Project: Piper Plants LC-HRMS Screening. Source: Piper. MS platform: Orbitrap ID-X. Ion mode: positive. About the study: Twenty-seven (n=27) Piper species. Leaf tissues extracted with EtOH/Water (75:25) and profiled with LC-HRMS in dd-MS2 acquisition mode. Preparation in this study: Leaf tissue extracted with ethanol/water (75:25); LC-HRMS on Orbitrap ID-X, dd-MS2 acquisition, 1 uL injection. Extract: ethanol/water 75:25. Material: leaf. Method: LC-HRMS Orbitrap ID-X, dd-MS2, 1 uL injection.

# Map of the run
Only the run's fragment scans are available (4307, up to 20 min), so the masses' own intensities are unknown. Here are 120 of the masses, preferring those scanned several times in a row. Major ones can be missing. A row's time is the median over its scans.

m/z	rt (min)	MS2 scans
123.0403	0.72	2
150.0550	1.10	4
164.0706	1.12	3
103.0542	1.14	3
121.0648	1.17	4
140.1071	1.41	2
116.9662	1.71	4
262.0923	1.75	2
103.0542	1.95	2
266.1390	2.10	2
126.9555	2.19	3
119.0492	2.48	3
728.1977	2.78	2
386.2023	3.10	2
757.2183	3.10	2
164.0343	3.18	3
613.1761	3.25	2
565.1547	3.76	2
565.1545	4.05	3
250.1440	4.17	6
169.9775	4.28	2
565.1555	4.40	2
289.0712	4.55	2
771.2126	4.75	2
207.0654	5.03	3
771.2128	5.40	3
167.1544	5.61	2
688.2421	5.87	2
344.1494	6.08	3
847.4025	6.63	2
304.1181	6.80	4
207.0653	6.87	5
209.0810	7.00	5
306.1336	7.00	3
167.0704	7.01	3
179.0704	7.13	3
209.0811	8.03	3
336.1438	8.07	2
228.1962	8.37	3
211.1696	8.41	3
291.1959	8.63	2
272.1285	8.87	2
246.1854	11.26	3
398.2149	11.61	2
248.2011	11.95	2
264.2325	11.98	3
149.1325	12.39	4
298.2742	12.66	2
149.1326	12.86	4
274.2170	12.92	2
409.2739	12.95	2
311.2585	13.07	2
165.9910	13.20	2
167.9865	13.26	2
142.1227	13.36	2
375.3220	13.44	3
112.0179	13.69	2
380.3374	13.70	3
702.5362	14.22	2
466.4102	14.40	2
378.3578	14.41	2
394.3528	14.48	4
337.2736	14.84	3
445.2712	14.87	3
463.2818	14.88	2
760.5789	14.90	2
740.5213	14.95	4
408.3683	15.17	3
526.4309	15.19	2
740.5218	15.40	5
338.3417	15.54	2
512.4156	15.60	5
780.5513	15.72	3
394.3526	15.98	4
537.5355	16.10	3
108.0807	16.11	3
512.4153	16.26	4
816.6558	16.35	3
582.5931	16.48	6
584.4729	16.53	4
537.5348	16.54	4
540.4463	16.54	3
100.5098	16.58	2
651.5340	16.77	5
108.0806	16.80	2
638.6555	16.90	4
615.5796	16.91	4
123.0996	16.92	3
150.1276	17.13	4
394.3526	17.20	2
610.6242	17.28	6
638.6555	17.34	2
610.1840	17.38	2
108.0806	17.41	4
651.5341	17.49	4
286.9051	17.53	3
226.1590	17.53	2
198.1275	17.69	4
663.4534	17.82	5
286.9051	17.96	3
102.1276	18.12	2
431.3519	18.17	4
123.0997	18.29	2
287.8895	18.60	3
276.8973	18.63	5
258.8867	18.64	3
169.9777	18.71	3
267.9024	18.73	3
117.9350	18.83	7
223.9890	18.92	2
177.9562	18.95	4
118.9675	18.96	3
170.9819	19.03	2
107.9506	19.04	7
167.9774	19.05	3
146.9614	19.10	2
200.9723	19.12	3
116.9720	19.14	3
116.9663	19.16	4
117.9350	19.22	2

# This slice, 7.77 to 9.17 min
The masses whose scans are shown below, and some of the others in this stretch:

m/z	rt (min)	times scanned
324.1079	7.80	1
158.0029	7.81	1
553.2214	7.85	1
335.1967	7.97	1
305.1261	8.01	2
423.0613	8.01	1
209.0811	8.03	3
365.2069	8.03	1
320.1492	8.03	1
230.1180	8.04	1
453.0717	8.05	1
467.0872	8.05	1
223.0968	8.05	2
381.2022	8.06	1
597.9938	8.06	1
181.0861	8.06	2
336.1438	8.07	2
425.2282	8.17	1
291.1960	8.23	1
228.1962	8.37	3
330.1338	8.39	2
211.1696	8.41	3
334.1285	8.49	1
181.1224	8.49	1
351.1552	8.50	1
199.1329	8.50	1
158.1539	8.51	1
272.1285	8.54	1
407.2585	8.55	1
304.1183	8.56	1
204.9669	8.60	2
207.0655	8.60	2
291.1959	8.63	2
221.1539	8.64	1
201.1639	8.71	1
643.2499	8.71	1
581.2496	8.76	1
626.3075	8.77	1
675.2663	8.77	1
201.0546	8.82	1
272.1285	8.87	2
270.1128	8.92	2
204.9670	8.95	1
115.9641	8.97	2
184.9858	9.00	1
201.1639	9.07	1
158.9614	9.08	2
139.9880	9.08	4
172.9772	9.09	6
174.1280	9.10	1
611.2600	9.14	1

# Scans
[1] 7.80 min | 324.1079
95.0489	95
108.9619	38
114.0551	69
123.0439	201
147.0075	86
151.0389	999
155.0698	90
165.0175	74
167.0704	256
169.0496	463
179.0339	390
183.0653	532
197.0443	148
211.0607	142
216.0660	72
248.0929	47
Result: The ion is C15H18NO7+.
Peaks: 216.0660 C12H10NO3+; 197.0443 C9H9O5+; 183.0653 C9H11O4+; 179.0339 C9H7O4+; 169.0496 C8H9O4+; 167.0704 C9H11O3+; 165.0175 C8H5O4+; 155.0698 C8H11O3+; 151.0389 C8H7O3+; 123.0439 C7H7O2+; 114.0551 C5H8NO2+; 95.0489 C6H7O+

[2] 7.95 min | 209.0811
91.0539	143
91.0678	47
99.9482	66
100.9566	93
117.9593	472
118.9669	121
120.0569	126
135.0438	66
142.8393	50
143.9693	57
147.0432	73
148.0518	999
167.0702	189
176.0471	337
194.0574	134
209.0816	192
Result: Ion C11H13O4+, likely [M+H]+ of C11H12O4; structure open.
Peaks: 209.0816 precursor; 194.0574 C10H10O4+•; 176.0471 C10H8O3+•; 167.0702 C9H11O3+; 148.0518 C9H8O2+•; 147.0432 C9H7O2+; 135.0438 C8H7O2+; 120.0569 C8H8O+•; 91.0539 C7H7+
Possible structures for C11H12O4 [M+H]+ (probability): COc1cc2c(c(O)c1OC)C(=O)CC2 (in silico) (9%); COc1cc2c(c(OC)c1O)C(=O)CC2 (in silico) (4%); other (87%)

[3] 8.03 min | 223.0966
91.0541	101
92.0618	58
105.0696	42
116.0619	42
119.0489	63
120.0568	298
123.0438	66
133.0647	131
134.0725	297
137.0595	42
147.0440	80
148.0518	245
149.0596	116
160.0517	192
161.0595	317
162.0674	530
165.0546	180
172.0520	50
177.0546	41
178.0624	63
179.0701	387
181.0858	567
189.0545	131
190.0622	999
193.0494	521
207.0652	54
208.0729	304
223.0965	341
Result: The ion is C12H15O4+.
Peaks: 223.0965 precursor; 208.0729 C11H12O4+•; 207.0652 C11H11O4+; 193.0494 C10H9O4+; 190.0622 C11H10O3+•; 189.0545 C11H9O3+; 181.0858 C10H13O3+; 179.0701 C10H11O3+; 177.0546 C10H9O3+; 165.0546 C9H9O3+; 162.0674 C10H10O2+•; 161.0595 C10H9O2+; 160.0517 C10H8O2+•; 149.0596 C9H9O2+; 148.0518 C9H8O2+•; 147.0440 C9H7O2+; 137.0595 C8H9O2+; 134.0725 C9H10O+•; 133.0647 C9H9O+; 123.0438 C7H7O2+; 120.0568 C8H8O+•; 119.0489 C8H7O+; 105.0696 C8H9+; 91.0541 C7H7+

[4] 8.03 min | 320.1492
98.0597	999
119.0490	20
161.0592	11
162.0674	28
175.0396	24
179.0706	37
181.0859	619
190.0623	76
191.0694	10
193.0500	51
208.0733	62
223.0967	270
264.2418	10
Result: Ion C17H22NO5+, likely [M+H]+ of C17H21NO5; structure open. Likely class: Phenol ethers.
Peaks: 223.0967 C12H15O4+; 193.0500 C10H9O4+; 181.0859 C10H13O3+; 98.0597 C5H8NO+
Possible structures for C17H21NO5 [M+H]+ (probability): Dihydropiplartine, COc1cc(CCC(=O)N2CCC=CC2=O)cc(OC)c1OC (22%); COc1cc(CCC(=O)N2C=CC(=O)CC2)cc(OC)c1OC (8%); other (70%)

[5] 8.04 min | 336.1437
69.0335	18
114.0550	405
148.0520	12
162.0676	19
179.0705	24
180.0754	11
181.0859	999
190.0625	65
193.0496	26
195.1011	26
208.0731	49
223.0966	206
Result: Tentative composition C17H22NO6+.
Peaks: 223.0966 C12H15O4+; 181.0859 C10H13O3+; 114.0550 C5H8NO2+

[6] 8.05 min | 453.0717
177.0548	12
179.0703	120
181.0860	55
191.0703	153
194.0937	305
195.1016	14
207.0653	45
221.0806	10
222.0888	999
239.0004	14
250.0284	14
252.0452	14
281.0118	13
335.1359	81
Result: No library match. Ranked ion formulas (unconfirmed): C17H17N4O9S+ 0.14.

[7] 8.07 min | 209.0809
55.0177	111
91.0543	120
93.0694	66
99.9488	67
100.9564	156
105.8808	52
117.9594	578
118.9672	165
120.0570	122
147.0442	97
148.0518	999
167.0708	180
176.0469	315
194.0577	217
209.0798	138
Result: Ion C11H13O4+, likely [M+H]+ of C11H12O4; structure open.
Peaks: 209.0798 precursor; 194.0577 C10H10O4+•; 176.0469 C10H8O3+•; 167.0708 C9H11O3+; 148.0518 C9H8O2+•; 147.0442 C9H7O2+; 120.0570 C8H8O+•; 93.0694 C7H9+; 91.0543 C7H7+; 55.0177 C3H3O+

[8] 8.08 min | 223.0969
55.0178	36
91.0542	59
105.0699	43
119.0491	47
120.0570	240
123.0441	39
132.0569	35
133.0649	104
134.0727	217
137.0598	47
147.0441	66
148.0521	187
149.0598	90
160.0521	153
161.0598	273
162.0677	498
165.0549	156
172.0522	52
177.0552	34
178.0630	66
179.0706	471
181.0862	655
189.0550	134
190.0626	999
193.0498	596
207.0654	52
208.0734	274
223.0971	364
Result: The ion is C12H15O4+.
Peaks: 223.0971 precursor; 208.0734 C11H12O4+•; 207.0654 C11H11O4+; 193.0498 C10H9O4+; 190.0626 C11H10O3+•; 189.0550 C11H9O3+; 181.0862 C10H13O3+; 179.0706 C10H11O3+; 165.0549 C9H9O3+; 162.0677 C10H10O2+•; 161.0598 C10H9O2+; 160.0521 C10H8O2+•; 149.0598 C9H9O2+; 148.0521 C9H8O2+•; 147.0441 C9H7O2+; 137.0598 C8H9O2+; 134.0727 C9H10O+•; 133.0649 C9H9O+; 120.0570 C8H8O+•; 119.0491 C8H7O+; 105.0699 C8H9+; 91.0542 C7H7+

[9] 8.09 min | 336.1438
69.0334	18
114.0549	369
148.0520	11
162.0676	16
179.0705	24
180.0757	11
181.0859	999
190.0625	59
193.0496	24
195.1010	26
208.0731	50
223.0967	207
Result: Tentative composition C17H22NO6+.
Peaks: 223.0967 C12H15O4+; 181.0859 C10H13O3+; 114.0549 C5H8NO2+

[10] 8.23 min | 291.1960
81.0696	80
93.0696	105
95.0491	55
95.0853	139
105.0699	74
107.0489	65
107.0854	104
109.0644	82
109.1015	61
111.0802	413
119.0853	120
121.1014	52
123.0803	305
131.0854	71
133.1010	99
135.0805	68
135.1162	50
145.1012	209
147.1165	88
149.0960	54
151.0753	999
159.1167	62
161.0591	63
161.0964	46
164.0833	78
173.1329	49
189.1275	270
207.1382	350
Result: The ion is C18H27O3+.
Peaks: 207.1382 C13H19O2+; 189.1275 C13H17O+; 173.1329 C13H17+; 161.0964 C11H13O+; 161.0591 C10H9O2+; 159.1167 C12H15+; 151.0753 C9H11O2+; 149.0960 C10H13O+; 147.1165 C11H15+; 145.1012 C11H13+; 135.1162 C10H15+; 135.0805 C9H11O+; 133.1010 C10H13+; 131.0854 C10H11+; 123.0803 C8H11O+; 121.1014 C9H13+; 119.0853 C9H11+; 111.0802 C7H11O+; 109.1015 C8H13+; 109.0644 C7H9O+; 107.0854 C8H11+; 107.0489 C7H7O+; 105.0699 C8H9+; 95.0853 C7H11+; 95.0491 C6H7O+; 93.0696 C7H9+; 81.0696 C6H9+

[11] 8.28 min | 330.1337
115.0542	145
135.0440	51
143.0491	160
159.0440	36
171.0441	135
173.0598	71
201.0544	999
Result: The ion is C18H20NO5+. Likely class: Benzodioxoles.
Peaks: 201.0544 C12H9O3+; 173.0598 C11H9O2+; 171.0441 C11H7O2+; 143.0491 C10H7O+; 135.0440 C8H7O2+; 115.0542 C9H7+

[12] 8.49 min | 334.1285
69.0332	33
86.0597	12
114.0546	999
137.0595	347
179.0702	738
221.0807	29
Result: The ion is C17H20NO6+.
Peaks: 179.0702 C10H11O3+; 137.0595 C8H9O2+; 114.0546 C5H8NO2+

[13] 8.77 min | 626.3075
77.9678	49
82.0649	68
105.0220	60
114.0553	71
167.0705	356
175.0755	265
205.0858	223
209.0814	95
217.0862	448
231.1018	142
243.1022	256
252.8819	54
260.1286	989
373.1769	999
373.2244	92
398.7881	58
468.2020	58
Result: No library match. No confident formula. Low-mass fragments fit 167.0705 C9H11O3+, 114.0553 C5H8NO2+, 82.0649 C5H8N+.

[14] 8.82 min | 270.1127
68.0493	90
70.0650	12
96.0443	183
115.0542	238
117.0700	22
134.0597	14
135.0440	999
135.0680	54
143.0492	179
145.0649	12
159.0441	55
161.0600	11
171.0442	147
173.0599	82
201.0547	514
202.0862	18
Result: Level 3: related to the [M+H]+ ion of Piperine, O=C(C=CC=Cc1ccc2c(c1)OCO2)N1CCCCC1, with -CH4 (-16.0313 Da). Ion C16H16NO3+, neutral C16H15NO3.
Peaks: 202.0862 C12H12NO2+; 201.0547 C12H9O3+; 173.0599 C11H9O2+; 171.0442 C11H7O2+; 159.0441 C10H7O2+; 145.0649 C10H9O+; 143.0492 C10H7O+; 135.0440 C8H7O2+; 134.0597 C8H8NO+; 117.0700 C9H9+; 115.0542 C9H7+; 96.0443 C5H6NO+; 70.0650 C4H8N+; 68.0493 C4H6N+

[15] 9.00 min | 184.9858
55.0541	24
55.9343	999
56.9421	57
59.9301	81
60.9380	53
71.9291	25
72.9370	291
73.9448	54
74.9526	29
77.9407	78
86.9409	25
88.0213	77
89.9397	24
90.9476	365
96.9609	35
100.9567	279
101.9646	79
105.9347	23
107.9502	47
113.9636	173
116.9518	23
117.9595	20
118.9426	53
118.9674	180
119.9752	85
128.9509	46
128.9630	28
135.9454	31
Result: Reads as inorganic or metal-containing ion.

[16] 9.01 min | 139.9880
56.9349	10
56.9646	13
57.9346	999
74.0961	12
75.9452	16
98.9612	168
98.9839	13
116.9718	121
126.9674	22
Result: Reads as inorganic or metal-containing ion.

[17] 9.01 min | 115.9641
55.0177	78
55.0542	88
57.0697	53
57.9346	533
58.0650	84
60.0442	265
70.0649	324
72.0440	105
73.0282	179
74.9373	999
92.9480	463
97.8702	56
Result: Probably not a sample metabolite as such: nickel adduct ion, NiC2H4NO+.

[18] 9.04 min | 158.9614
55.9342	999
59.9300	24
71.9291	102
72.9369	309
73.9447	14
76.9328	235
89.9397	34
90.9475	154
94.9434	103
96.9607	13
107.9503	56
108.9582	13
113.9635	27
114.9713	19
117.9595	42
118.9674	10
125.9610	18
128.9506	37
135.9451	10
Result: Reads as salt cluster ion.

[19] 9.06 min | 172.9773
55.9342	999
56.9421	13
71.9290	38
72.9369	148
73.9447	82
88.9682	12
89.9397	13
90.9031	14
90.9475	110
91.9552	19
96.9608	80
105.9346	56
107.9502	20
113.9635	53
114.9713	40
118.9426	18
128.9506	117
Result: Reads as inorganic or metal-containing ion.

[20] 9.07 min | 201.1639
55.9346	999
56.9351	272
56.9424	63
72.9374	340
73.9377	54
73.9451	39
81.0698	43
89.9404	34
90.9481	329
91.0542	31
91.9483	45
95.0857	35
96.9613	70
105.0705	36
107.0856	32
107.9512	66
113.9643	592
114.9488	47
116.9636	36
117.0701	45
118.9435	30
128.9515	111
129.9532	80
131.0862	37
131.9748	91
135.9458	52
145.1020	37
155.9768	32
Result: Tentative composition C15H21+. Much of the strong signal is not assigned to this ion.

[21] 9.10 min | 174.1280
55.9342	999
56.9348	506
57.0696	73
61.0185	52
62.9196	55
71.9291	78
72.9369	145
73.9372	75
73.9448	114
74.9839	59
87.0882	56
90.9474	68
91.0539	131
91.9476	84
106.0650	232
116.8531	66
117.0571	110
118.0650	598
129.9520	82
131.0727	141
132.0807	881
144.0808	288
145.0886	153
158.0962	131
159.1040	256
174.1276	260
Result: Ion C12H16N+, likely [M+H]+ of C12H15N; structure open.
Peaks: 174.1276 precursor; 159.1040 C11H13N+•; 158.0962 C11H12N+; 145.0886 C10H11N+•; 144.0808 C10H10N+; 132.0807 C9H10N+; 131.0727 C9H9N+•; 118.0650 C8H8N+; 117.0571 C8H7N+•; 106.0650 C7H8N+; 91.0539 C7H7+; 57.0696 C4H9+
Possible structures for C12H15N [M+H]+ (probability): 2,2,4-Trimethyl-1,2-dihydroquinoline, CC1=CC(C)(C)Nc2ccccc21 (45%); 2,2,3-trimethyl-1H-quinoline, CC1=Cc2ccccc2NC1(C)C (6%); other (49%)

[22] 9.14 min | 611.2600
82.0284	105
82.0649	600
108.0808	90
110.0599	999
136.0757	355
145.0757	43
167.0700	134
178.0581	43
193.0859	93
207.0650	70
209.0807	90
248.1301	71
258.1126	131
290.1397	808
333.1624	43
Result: Tentative composition C32H39N2O10+. Another ion of the same compound would help confirm this.
Peaks: 333.1624 C26H21+; 290.1397 C19H18N2O+•; 258.1126 C15H16NO3+; 209.0807 C11H13O4+; 207.0650 C11H11O4+; 193.0859 C11H13O3+; 167.0700 C9H11O3+; 145.0757 C9H9N2+; 136.0757 C8H10NO+; 110.0599 C6H8NO+; 108.0808 C7H10N+; 82.0649 C5H8N+; 82.0284 C4H4NO+

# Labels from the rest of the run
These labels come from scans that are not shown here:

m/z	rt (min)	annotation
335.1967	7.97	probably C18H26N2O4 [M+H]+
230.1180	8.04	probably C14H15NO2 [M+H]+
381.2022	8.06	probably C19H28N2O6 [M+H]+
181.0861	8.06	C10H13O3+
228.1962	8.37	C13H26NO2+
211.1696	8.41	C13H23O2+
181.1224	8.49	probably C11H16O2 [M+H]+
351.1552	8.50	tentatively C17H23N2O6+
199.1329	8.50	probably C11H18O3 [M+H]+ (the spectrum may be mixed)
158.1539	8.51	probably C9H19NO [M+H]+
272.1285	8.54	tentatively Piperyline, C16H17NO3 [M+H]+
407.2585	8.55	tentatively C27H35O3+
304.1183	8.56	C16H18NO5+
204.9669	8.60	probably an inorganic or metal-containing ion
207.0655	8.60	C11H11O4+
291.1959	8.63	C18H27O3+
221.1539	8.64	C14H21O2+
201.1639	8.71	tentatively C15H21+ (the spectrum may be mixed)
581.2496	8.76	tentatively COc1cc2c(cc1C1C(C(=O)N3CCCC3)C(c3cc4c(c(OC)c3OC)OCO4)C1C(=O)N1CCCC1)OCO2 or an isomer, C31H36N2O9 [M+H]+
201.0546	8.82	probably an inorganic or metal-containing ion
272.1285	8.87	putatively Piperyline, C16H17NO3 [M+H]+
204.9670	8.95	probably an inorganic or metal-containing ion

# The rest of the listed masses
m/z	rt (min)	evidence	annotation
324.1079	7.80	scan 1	C15H18NO7+
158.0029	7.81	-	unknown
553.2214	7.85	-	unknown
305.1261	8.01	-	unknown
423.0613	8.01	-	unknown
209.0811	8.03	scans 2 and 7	probably C11H12O4 [M+H]+
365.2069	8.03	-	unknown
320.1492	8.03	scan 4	probably C17H21NO5 [M+H]+
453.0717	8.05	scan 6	unknown
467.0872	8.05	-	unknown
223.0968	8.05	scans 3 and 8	C12H15O4+
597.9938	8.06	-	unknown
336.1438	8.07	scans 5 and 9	tentatively C17H22NO6+
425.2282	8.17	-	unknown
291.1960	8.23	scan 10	C18H27O3+
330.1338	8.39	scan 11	C18H20NO5+
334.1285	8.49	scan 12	C17H20NO6+
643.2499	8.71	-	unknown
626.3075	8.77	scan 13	unknown
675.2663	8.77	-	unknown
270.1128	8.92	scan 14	probably C16H15NO3 [M+H]+
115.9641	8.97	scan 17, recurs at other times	probably a nickel adduct ion (perhaps background, or a peak's tail)
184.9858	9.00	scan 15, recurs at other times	probably an inorganic or metal-containing ion (perhaps background, or a peak's tail)
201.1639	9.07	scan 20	tentatively C15H21+ (the spectrum may be mixed)
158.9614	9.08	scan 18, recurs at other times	probably a salt cluster ion (perhaps background, or a peak's tail)
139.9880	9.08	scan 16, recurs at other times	probably an inorganic or metal-containing ion (perhaps background, or a peak's tail)
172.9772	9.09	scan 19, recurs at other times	probably an inorganic or metal-containing ion (perhaps background, or a peak's tail)
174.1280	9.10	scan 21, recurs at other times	probably C12H15N [M+H]+ (perhaps background, or a peak's tail)
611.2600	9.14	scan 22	tentatively C32H39N2O10+